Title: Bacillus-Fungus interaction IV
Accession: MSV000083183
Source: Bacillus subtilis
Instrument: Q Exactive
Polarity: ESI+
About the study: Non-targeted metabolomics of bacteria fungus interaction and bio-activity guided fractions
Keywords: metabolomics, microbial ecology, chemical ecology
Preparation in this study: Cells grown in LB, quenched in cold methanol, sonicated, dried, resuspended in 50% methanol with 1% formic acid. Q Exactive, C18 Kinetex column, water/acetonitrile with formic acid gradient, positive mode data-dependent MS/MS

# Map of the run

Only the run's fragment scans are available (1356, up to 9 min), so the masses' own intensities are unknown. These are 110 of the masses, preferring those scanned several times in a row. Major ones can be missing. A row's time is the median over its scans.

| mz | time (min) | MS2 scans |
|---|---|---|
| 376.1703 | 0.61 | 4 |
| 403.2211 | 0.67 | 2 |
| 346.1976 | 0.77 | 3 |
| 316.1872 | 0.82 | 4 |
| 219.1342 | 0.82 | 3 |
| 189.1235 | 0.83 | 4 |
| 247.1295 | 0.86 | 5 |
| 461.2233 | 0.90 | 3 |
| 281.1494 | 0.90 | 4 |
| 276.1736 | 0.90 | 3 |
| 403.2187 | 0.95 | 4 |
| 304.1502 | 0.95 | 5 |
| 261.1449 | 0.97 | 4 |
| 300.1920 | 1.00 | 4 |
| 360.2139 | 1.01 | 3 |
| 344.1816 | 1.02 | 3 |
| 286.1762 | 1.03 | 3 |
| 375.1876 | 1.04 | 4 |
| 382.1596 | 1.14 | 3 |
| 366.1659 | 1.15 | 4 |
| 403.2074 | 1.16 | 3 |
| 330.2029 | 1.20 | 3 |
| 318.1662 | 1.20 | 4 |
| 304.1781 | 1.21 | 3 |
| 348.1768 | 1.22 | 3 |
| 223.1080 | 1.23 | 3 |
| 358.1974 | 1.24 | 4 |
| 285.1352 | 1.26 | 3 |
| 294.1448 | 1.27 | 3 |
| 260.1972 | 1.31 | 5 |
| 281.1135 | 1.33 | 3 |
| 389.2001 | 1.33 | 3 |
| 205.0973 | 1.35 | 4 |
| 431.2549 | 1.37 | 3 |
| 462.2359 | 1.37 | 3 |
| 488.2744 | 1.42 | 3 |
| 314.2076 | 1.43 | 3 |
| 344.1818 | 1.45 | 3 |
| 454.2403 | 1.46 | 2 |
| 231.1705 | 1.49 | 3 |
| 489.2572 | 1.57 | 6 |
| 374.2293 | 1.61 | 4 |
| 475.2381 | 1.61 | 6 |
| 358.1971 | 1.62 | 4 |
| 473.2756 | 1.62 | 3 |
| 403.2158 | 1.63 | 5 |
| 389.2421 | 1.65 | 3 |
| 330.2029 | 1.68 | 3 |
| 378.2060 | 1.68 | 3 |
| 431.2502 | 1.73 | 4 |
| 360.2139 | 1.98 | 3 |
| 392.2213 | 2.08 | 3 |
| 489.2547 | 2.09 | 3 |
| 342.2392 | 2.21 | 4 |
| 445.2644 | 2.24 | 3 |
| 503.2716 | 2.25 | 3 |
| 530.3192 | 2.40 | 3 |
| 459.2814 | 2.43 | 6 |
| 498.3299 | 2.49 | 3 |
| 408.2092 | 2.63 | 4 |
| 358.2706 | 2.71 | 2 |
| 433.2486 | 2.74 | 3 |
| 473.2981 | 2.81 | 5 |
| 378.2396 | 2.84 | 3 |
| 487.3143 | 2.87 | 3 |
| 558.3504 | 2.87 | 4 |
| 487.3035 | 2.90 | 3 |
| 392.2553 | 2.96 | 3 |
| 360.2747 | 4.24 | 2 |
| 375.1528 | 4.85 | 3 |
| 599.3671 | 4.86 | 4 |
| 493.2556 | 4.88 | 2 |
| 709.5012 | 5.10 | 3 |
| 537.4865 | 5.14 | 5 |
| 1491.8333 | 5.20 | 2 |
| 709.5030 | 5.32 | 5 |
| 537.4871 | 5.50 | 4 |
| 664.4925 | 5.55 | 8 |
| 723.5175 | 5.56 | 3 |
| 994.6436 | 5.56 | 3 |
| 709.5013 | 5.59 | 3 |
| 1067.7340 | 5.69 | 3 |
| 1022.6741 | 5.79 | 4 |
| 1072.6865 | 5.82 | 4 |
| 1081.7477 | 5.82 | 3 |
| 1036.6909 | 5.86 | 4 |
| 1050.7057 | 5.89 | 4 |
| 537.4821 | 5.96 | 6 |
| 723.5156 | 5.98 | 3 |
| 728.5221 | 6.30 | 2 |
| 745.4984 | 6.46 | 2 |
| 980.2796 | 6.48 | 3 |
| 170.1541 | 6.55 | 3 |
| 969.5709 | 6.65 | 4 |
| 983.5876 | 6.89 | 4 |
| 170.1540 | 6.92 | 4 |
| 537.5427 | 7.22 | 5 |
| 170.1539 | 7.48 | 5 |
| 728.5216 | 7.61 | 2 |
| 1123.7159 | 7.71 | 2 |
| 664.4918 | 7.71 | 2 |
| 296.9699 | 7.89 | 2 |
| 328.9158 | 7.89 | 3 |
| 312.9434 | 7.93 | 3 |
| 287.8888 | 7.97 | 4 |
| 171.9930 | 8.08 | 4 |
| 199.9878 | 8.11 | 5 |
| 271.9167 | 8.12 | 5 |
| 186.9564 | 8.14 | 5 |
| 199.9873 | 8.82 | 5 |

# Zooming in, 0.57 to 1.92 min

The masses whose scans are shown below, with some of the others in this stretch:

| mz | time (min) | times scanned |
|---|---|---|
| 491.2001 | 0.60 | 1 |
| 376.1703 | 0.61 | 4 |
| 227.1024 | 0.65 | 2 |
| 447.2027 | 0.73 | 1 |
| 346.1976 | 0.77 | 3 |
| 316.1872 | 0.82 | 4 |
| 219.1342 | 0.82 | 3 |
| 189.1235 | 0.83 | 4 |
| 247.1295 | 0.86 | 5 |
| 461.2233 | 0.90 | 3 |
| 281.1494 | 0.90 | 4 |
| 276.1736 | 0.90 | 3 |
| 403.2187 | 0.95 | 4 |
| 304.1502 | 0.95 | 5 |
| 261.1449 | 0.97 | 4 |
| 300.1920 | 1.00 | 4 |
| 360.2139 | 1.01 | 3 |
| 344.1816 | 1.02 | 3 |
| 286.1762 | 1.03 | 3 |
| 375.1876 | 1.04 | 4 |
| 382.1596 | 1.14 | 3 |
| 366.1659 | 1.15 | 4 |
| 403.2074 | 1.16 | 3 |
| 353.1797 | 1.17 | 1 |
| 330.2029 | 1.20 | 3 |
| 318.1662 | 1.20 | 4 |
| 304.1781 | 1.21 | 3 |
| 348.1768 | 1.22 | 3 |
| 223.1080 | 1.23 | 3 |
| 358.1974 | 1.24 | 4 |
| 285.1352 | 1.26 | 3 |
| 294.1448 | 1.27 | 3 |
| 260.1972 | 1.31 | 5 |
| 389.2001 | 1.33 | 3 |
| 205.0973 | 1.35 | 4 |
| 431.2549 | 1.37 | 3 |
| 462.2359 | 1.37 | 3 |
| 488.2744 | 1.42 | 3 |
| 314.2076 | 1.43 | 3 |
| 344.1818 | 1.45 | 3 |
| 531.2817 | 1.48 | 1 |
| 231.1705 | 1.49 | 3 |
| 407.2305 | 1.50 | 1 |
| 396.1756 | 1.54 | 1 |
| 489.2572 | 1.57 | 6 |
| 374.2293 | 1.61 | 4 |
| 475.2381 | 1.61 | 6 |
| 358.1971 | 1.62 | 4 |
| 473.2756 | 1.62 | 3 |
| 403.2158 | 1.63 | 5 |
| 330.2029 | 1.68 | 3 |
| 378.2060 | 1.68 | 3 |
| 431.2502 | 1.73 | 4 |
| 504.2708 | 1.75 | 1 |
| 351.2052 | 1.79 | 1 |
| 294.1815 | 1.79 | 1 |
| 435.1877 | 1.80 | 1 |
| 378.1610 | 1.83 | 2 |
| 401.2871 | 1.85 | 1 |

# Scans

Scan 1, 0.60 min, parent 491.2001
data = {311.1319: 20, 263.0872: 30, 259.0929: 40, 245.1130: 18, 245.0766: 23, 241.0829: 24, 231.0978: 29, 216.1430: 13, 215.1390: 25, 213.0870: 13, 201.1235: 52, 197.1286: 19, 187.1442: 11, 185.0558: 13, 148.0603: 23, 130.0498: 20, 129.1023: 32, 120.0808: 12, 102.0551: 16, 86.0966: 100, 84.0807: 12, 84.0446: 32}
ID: Fragments with one fitting formula: 130.0498 C5H8NO3+, 120.0808 C8H10N+, 102.0551 C4H8NO2+, 86.0966 C5H12N+, 84.0807 C5H10N+, 84.0446 C4H6NO+. Commonly read as 86.0966 (leucine or isoleucine immonium), 84.0446 (glutamate or glutamine fragment), though other structures fit. Formula: undetermined. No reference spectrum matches.

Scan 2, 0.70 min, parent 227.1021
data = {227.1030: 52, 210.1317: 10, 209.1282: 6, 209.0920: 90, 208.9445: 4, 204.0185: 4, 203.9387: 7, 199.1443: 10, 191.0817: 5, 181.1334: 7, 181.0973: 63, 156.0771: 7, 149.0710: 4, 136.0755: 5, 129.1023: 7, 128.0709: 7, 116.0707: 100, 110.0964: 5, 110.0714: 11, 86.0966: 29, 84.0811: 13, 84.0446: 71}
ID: [M+H]+ of C10H14N2O4; a weak lead is PyroGlu-Pro, O=C1CCC(C(=O)N2CCCC2C(=O)O)N1 or something close to it. Likely class: Carboxylic acids and derivatives.
Fragment ions: m/z 227.1030 C10H15N2O4+ (precursor); m/z 209.0920 C10H13N2O3+ (loss of H2O); m/z 191.0817 C10H11N2O2+ (loss of 2 H2O); m/z 181.0973 C9H13N2O2+ (loss of CH2O2); m/z 149.0710 C8H9N2O+ (loss of C2H6O3); m/z 136.0755 C8H10NO+ (loss of C2H5NO3); m/z 129.1023 C6H13N2O+ (loss of C4H2O3); m/z 128.0709 C6H10NO2+ (loss of C4H5NO2); m/z 116.0707 C5H10NO2+; m/z 110.0964 C7H12N+; m/z 86.0966 C5H12N+; m/z 84.0811 C5H10N+; m/z 84.0446 C4H6NO+

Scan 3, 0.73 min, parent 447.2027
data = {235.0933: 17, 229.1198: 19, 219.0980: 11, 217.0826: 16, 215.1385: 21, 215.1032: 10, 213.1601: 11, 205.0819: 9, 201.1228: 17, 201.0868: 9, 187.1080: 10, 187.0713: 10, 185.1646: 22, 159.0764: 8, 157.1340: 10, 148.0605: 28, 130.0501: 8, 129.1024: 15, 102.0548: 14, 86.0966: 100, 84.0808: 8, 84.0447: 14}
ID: Fragments with one fitting formula: 159.0764 C6H11N2O3+, 157.1340 C8H17N2O+, 130.0501 C5H8NO3+, 102.0548 C4H8NO2+, 86.0966 C5H12N+, 84.0808 C5H10N+, 84.0447 C4H6NO+. Commonly read as 86.0966 (leucine or isoleucine immonium), though other structures fit. Formula: undetermined. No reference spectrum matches.

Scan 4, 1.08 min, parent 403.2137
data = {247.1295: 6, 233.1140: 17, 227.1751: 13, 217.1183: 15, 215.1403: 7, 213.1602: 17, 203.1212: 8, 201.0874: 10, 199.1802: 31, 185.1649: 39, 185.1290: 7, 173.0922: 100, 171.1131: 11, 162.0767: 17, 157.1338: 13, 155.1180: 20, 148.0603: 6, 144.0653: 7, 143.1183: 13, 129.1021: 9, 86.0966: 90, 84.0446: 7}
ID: Fragments with one fitting formula: 144.0653 C6H10NO3+, 143.1183 C7H15N2O+, 86.0966 C5H12N+, 84.0446 C4H6NO+. Commonly read as 86.0966 (leucine or isoleucine immonium), though other structures fit. Formula: undetermined. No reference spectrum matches.

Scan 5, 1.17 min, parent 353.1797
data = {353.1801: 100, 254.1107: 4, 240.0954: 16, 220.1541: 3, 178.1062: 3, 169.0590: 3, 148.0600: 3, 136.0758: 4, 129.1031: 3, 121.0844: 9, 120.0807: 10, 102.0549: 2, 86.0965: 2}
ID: Likely formula C14H26N4O5 ([M+Na]+, ion C14H26N4NaO5+). Another ion of the same compound would help confirm this.
Fragment ions: m/z 353.1801 C14H26N4NaO5+ (precursor); m/z 254.1107 C9H17N3NaO4+ (loss of C5H9NO); m/z 240.0954 C8H15N3NaO4+; m/z 220.1541 C10H22NO4+; m/z 169.0590 C5H10N2NaO3+; m/z 148.0600 C5H10NO4+; m/z 136.0758 C8H10NO+; m/z 129.1031 C6H13N2O+; m/z 120.0807 C8H10N+; m/z 102.0549 C4H8NO2+; m/z 86.0965 C5H12N+

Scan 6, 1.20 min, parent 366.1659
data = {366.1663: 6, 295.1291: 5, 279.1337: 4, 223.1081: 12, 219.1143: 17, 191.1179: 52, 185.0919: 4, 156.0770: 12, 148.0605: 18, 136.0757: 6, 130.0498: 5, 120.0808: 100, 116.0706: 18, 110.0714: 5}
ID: Likely formula C17H23N3O6 ([M+H]+, ion C17H24N3O6+). Likely class: Polypeptides.
Possible structures for C17H23N3O6 [M+H]+ (probability): Phe-Ala-Glu, CC(NC(=O)C(N)Cc1ccccc1)C(=O)NC(CCC(=O)O)C(=O)O 0.09; Ala-Phe-Glu, CC(N)C(=O)NC(Cc1ccccc1)C(=O)NC(CCC(=O)O)C(=O)O 0.06; none of these 0.85
Fragment ions: m/z 366.1663 C17H24N3O6+ (precursor); m/z 295.1291 C14H19N2O5+ (loss of C3H5NO); m/z 279.1337 C14H19N2O4+ (loss of C3H5NO2); m/z 223.1081 C11H15N2O3+; m/z 219.1143 C12H15N2O2+; m/z 191.1179 C11H15N2O+; m/z 185.0919 C8H13N2O3+; m/z 156.0770 C6H10N3O2+; m/z 148.0605 C5H10NO4+; m/z 136.0757 C8H10NO+; m/z 130.0498 C5H8NO3+; m/z 120.0808 C8H10N+; m/z 116.0706 C5H10NO2+; m/z 110.0714 C5H8N3+

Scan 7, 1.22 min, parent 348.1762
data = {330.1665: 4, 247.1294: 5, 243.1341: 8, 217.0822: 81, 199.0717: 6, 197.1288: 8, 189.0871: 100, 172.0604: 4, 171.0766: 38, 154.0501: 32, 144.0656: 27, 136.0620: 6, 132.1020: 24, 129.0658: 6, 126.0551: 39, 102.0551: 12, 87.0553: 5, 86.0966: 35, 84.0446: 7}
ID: Likely formula C14H25N3O7 ([M+H]+, ion C14H26N3O7+). Likely class: Carboxylic acids and derivatives.
Possible structures for C14H25N3O7 [M+H]+ (probability): Ser-Glu-Leu, CC(C)CC(NC(=O)C(CCC(=O)O)NC(=O)C(N)CO)C(=O)O 0.24; Ser-Glu-Ile, CCC(C)C(NC(=O)C(CCC(=O)O)NC(=O)C(N)CO)C(=O)O 0.07; none of these 0.69
Fragment ions: m/z 330.1665 C14H24N3O6+ (loss of H2O); m/z 247.1294 C10H19N2O5+; m/z 243.1341 C11H19N2O4+; m/z 217.0822 C8H13N2O5+; m/z 199.0717 C8H11N2O4+; m/z 197.1288 C10H17N2O2+; m/z 189.0871 C7H13N2O4+; m/z 172.0604 C7H10NO4+; m/z 171.0766 C7H11N2O3+; m/z 154.0501 C7H8NO3+; m/z 144.0656 C6H10NO3+; m/z 132.1020 C6H14NO2+; m/z 129.0658 C5H9N2O2+; m/z 126.0551 C6H8NO2+; m/z 102.0551 C4H8NO2+; m/z 87.0553 C3H7N2O+; m/z 86.0966 C5H12N+; m/z 84.0446 C4H6NO+

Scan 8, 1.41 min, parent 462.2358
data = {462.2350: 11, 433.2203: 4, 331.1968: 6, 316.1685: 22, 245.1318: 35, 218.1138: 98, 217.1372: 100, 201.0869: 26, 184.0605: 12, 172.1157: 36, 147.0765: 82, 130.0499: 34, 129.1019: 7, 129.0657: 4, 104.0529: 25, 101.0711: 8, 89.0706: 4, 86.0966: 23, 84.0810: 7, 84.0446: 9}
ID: Likely formula C19H35N5O6S ([M+H]+, ion C19H36N5O6S+).
Fragment ions: m/z 462.2350 C19H36N5O6S+ (precursor); m/z 316.1685 C14H26N3O3S+; m/z 218.1138 C8H16N3O4+; m/z 217.1372 C10H21N2OS+; m/z 201.0869 C8H13N2O4+; m/z 184.0605 C8H10NO4+; m/z 172.1157 C9H18NS+; m/z 147.0765 C5H11N2O3+; m/z 130.0499 C5H8NO3+; m/z 129.1019 C6H13N2O+; m/z 129.0657 C5H9N2O2+; m/z 104.0529 C4H10NS+; m/z 101.0711 C4H9N2O+; m/z 89.0706 C3H9N2O+; m/z 86.0966 C5H12N+; m/z 84.0810 C5H10N+; m/z 84.0446 C4H6NO+

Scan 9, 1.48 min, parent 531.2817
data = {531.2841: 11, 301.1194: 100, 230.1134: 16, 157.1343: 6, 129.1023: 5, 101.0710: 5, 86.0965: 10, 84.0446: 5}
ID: Fragments with one fitting formula: 157.1343 C8H17N2O+, 101.0710 C4H9N2O+, 86.0965 C5H12N+, 84.0446 C4H6NO+. Formula: undetermined. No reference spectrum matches.

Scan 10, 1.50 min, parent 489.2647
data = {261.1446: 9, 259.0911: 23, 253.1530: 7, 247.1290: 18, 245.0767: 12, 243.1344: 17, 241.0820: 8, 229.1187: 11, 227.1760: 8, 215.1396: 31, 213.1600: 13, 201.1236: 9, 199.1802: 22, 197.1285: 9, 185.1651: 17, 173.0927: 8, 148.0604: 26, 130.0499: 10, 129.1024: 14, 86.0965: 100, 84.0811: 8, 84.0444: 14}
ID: Fragments with one fitting formula: 130.0499 C5H8NO3+, 86.0965 C5H12N+, 84.0811 C5H10N+, 84.0444 C4H6NO+. Commonly read as 86.0965 (leucine or isoleucine immonium), though other structures fit. Formula: undetermined. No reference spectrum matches.

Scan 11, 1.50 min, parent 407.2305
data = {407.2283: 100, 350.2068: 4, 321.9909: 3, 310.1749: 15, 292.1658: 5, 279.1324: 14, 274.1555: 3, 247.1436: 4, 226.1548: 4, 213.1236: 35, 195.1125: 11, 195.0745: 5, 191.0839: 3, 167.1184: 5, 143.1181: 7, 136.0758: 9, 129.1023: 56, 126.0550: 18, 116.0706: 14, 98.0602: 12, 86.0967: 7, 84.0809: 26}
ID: Fragments with one fitting formula: 167.1184 C9H15N2O+, 116.0706 C5H10NO2+, 86.0967 C5H12N+, 84.0809 C5H10N+. Commonly read as 84.0809 (lysine or pipecolate immonium), though other structures fit. Formula: undetermined. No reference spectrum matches.

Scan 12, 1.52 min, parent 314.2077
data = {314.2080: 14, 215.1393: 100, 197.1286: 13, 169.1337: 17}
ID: [M+H]+ of C15H27N3O4; probably Val-Pro-Val, CC(C)C(N)C(=O)N1CCCC1C(=O)NC(C(=O)O)C(C)C or a near isomer.
Fragment ions: m/z 314.2080 C15H28N3O4+ (precursor); m/z 215.1393 C10H19N2O3+ (loss of C5H9NO); m/z 197.1286 C10H17N2O2+; m/z 169.1337 C9H17N2O+

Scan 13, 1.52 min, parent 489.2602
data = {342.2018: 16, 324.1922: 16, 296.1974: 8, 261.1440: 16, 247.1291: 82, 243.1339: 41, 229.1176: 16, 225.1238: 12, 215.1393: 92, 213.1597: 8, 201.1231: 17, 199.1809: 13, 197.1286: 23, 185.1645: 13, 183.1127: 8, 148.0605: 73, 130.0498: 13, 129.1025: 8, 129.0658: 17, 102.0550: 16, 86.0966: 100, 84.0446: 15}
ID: Fragments with one fitting formula: 130.0498 C5H8NO3+, 129.0658 C5H9N2O2+, 102.0550 C4H8NO2+, 86.0966 C5H12N+, 84.0446 C4H6NO+. Commonly read as 86.0966 (leucine or isoleucine immonium), though other structures fit. Candidate ion formulas, none certain: C26H37N2O7+, score 0.17. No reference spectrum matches.

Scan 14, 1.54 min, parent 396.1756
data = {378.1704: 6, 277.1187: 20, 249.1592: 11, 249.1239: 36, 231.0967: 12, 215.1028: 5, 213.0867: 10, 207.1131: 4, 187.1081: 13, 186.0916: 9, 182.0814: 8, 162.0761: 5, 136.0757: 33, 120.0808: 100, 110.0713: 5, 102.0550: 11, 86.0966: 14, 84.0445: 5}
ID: [M+H]+ of C18H25N3O7; a weak lead is Phe-Glu-Thr, CC(O)C(NC(=O)C(CCC(=O)O)NC(=O)C(N)Cc1ccccc1)C(=O)O or something close to it.
Possible structures for C18H25N3O7 [M+H]+ (probability): Phe-Glu-Thr, CC(O)C(NC(=O)C(CCC(=O)O)NC(=O)C(N)Cc1ccccc1)C(=O)O 0.40; Glu-Phe-Thr, CC(O)C(NC(=O)C(Cc1ccccc1)NC(=O)C(N)CCC(=O)O)C(=O)O 0.20; none of these 0.40
Fragment ions: m/z 277.1187 C14H17N2O4+; m/z 249.1592 C14H21N2O2+; m/z 249.1239 C13H17N2O3+; m/z 231.0967 C9H15N2O5+; m/z 215.1028 C9H15N2O4+; m/z 213.0867 C9H13N2O4+; m/z 207.1131 C11H15N2O2+; m/z 187.1081 C8H15N2O3+; m/z 186.0916 C12H12NO+; m/z 182.0814 C9H12NO3+; m/z 162.0761 C6H12NO4+; m/z 136.0757 C8H10NO+; m/z 120.0808 C8H10N+; m/z 110.0713 C5H8N3+; m/z 102.0550 C4H8NO2+; m/z 86.0966 C5H12N+; m/z 84.0445 C4H6NO+

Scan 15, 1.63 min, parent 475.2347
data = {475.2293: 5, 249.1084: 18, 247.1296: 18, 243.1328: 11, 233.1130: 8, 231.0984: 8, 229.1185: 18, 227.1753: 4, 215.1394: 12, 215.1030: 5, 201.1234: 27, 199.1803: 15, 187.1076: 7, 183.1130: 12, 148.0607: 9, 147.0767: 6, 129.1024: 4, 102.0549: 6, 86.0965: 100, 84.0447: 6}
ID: Fragments with one fitting formula: 102.0549 C4H8NO2+, 86.0965 C5H12N+, 84.0447 C4H6NO+. Commonly read as 86.0965 (leucine or isoleucine immonium), though other structures fit. Formula: undetermined. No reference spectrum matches.

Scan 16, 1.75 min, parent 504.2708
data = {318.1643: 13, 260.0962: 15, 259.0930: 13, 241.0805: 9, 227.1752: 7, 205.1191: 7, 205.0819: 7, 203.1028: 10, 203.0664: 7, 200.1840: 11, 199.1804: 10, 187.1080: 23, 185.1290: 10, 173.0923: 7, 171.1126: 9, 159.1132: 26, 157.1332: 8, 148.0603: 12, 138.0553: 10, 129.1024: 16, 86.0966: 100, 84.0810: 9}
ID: Fragments with one fitting formula: 138.0553 C7H8NO2+, 86.0966 C5H12N+, 84.0810 C5H10N+. Commonly read as 86.0966 (leucine or isoleucine immonium), though other structures fit. Formula: undetermined. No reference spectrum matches.

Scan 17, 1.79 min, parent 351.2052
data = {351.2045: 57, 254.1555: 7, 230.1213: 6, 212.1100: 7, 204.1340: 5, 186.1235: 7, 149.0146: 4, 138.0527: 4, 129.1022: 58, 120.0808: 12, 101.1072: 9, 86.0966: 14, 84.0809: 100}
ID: [M+H]+ of C17H26N4O4; probably Lys-Gly-Phe, NCCCCC(N)C(=O)NCC(=O)NC(Cc1ccccc1)C(=O)O or a near isomer. Likely class: Polypeptides.
Fragment ions: m/z 351.2045 C17H27N4O4+ (precursor); m/z 204.1340 C8H18N3O3+; m/z 186.1235 C8H16N3O2+; m/z 129.1022 C6H13N2O+; m/z 120.0808 C8H10N+; m/z 101.1072 C5H13N2+; m/z 86.0966 C5H12N+; m/z 84.0809 C5H10N+

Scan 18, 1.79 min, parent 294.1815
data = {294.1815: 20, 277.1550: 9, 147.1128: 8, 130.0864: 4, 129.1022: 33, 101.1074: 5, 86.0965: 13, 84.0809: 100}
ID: [M+H]+ of C15H23N3O3; a weak lead is Lysylphenylalanine, NCCCCC(N)C(=O)NC(Cc1ccccc1)C(=O)O or something close to it. Likely class: Carboxylic acids and derivatives.
Fragment ions: m/z 294.1815 C15H24N3O3+ (precursor); m/z 277.1550 C15H21N2O3+ (loss of NH3); m/z 147.1128 C6H15N2O2+; m/z 130.0864 C6H12NO2+; m/z 129.1022 C6H13N2O+; m/z 101.1074 C5H13N2+; m/z 86.0965 C5H12N+; m/z 84.0809 C5H10N+

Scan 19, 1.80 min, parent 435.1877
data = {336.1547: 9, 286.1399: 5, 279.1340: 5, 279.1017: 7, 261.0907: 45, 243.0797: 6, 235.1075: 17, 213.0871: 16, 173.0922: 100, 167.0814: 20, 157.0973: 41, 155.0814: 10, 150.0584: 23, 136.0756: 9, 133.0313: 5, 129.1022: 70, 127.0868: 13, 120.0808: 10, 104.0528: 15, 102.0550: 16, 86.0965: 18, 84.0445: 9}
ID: Fragments with one fitting formula: 120.0808 C8H10N+, 102.0550 C4H8NO2+, 86.0965 C5H12N+, 84.0445 C4H6NO+. Commonly read as 86.0965 (leucine or isoleucine immonium), though other structures fit. Candidate ion formulas, none certain: C20H27N4O7+, score 0.41. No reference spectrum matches.

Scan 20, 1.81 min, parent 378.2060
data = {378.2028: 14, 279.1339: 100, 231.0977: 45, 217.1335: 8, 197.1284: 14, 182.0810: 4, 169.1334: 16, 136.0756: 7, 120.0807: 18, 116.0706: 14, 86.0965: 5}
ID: Fragments with one fitting formula: 120.0807 C8H10N+, 116.0706 C5H10NO2+. Commonly read as 120.0807 (phenylalanine immonium), though other structures fit. Formula: undetermined. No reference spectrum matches.

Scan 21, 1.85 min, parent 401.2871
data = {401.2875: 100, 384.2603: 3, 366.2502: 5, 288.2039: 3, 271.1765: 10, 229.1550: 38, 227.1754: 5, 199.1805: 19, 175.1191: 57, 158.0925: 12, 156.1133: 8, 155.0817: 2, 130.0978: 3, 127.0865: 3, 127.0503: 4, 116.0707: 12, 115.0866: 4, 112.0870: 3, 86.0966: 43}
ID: [M+H]+ of C18H36N6O4; a weak lead is Ile-Arg-Leu, CCC(C)C(N)C(=O)NC(CCCN=C(N)N)C(=O)NC(CC(C)C)C(=O)O or something close to it. Likely class: Polypeptides.
Fragment ions: m/z 401.2875 C18H37N6O4+ (precursor); m/z 384.2603 C18H34N5O4+ (loss of NH3); m/z 366.2502 C18H32N5O3+ (loss of H2O + NH3); m/z 288.2039 C12H26N5O3+; m/z 271.1765 C12H23N4O3+; m/z 229.1550 C11H21N2O3+; m/z 227.1754 C12H23N2O2+; m/z 199.1805 C11H23N2O+; m/z 175.1191 C6H15N4O2+; m/z 158.0925 C6H12N3O2+; m/z 156.1133 C7H14N3O+; m/z 155.0817 C7H11N2O2+; m/z 130.0978 C5H12N3O+; m/z 127.0865 C6H11N2O+; m/z 127.0503 C5H7N2O2+; m/z 116.0707 C5H10NO2+; m/z 115.0866 C5H11N2O+; m/z 112.0870 C5H10N3+; m/z 86.0966 C5H12N+

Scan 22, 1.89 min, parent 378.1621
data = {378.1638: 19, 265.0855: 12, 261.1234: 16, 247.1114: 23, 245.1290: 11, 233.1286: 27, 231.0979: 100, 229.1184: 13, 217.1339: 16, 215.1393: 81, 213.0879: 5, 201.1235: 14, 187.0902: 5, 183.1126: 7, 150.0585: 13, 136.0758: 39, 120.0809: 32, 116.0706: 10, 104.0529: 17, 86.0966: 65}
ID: Fragments with one fitting formula: 120.0809 C8H10N+, 116.0706 C5H10NO2+, 86.0966 C5H12N+. Commonly read as 120.0809 (phenylalanine immonium), 86.0966 (leucine or isoleucine immonium), though other structures fit. Formula: undetermined. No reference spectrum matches.

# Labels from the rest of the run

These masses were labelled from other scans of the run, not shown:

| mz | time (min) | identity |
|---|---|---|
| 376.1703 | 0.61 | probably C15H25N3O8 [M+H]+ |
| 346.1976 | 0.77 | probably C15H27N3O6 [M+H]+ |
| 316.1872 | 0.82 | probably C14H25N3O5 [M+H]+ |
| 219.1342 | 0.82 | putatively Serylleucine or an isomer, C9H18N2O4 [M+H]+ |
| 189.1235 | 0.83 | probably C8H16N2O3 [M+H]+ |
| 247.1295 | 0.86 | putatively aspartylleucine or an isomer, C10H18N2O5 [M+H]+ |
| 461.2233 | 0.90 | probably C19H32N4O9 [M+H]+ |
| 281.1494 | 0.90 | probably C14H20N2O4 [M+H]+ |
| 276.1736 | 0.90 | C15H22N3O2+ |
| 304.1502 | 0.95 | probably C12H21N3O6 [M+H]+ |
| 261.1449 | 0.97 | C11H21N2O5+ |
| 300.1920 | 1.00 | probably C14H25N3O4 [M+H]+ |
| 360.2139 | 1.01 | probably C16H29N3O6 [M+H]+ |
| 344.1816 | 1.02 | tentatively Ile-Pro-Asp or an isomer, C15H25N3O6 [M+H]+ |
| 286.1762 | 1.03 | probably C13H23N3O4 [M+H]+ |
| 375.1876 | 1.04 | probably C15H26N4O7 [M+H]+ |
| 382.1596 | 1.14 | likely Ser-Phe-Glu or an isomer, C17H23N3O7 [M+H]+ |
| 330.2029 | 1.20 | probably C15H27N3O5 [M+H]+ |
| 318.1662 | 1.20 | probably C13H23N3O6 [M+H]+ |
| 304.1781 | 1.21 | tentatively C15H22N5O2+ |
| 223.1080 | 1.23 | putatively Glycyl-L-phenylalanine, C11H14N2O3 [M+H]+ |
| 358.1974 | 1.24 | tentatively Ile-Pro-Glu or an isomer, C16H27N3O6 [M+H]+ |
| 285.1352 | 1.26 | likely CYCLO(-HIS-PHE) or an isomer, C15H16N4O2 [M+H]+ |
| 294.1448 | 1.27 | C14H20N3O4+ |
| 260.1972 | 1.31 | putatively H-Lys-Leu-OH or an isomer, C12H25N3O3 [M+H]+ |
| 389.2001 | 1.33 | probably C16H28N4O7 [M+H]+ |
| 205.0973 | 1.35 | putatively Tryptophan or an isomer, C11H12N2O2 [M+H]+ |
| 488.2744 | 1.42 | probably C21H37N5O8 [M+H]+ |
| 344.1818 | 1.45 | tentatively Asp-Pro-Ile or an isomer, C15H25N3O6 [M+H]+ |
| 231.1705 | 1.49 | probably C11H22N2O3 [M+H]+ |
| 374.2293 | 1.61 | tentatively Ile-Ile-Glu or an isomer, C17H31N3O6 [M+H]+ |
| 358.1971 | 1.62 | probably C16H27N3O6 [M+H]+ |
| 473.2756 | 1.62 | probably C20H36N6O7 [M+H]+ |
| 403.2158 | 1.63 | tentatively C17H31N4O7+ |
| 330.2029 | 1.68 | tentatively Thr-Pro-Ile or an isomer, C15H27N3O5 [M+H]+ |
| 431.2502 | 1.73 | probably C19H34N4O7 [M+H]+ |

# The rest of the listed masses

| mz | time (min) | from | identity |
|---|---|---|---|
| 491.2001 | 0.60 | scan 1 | unknown |
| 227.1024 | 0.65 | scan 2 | tentatively PyroGlu-Pro or an isomer, C10H14N2O4 [M+H]+ |
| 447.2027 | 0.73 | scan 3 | unknown |
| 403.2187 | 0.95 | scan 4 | unknown |
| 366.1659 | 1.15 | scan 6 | probably C17H23N3O6 [M+H]+ |
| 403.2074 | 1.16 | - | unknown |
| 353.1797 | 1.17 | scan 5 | probably C14H26N4O5 [M+Na]+ |
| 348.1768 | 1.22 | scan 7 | probably C14H25N3O7 [M+H]+ |
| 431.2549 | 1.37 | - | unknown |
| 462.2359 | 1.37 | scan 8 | probably C19H35N5O6S [M+H]+ |
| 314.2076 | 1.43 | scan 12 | likely Val-Pro-Val or an isomer, C15H27N3O4 [M+H]+ |
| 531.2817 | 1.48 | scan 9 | unknown |
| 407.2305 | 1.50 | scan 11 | unknown |
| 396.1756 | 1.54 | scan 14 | tentatively Phe-Glu-Thr or an isomer, C18H25N3O7 [M+H]+ |
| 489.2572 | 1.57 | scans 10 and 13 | unknown |
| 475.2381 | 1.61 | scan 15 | unknown |
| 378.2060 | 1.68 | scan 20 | unknown |
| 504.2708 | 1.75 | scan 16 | unknown |
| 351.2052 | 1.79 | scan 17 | likely Lys-Gly-Phe or an isomer, C17H26N4O4 [M+H]+ |
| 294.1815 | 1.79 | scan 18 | tentatively Lysylphenylalanine or an isomer, C15H23N3O3 [M+H]+ |
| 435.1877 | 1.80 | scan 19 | unknown |
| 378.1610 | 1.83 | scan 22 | unknown |
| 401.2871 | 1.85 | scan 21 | tentatively Ile-Arg-Leu or an isomer, C18H36N6O4 [M+H]+ |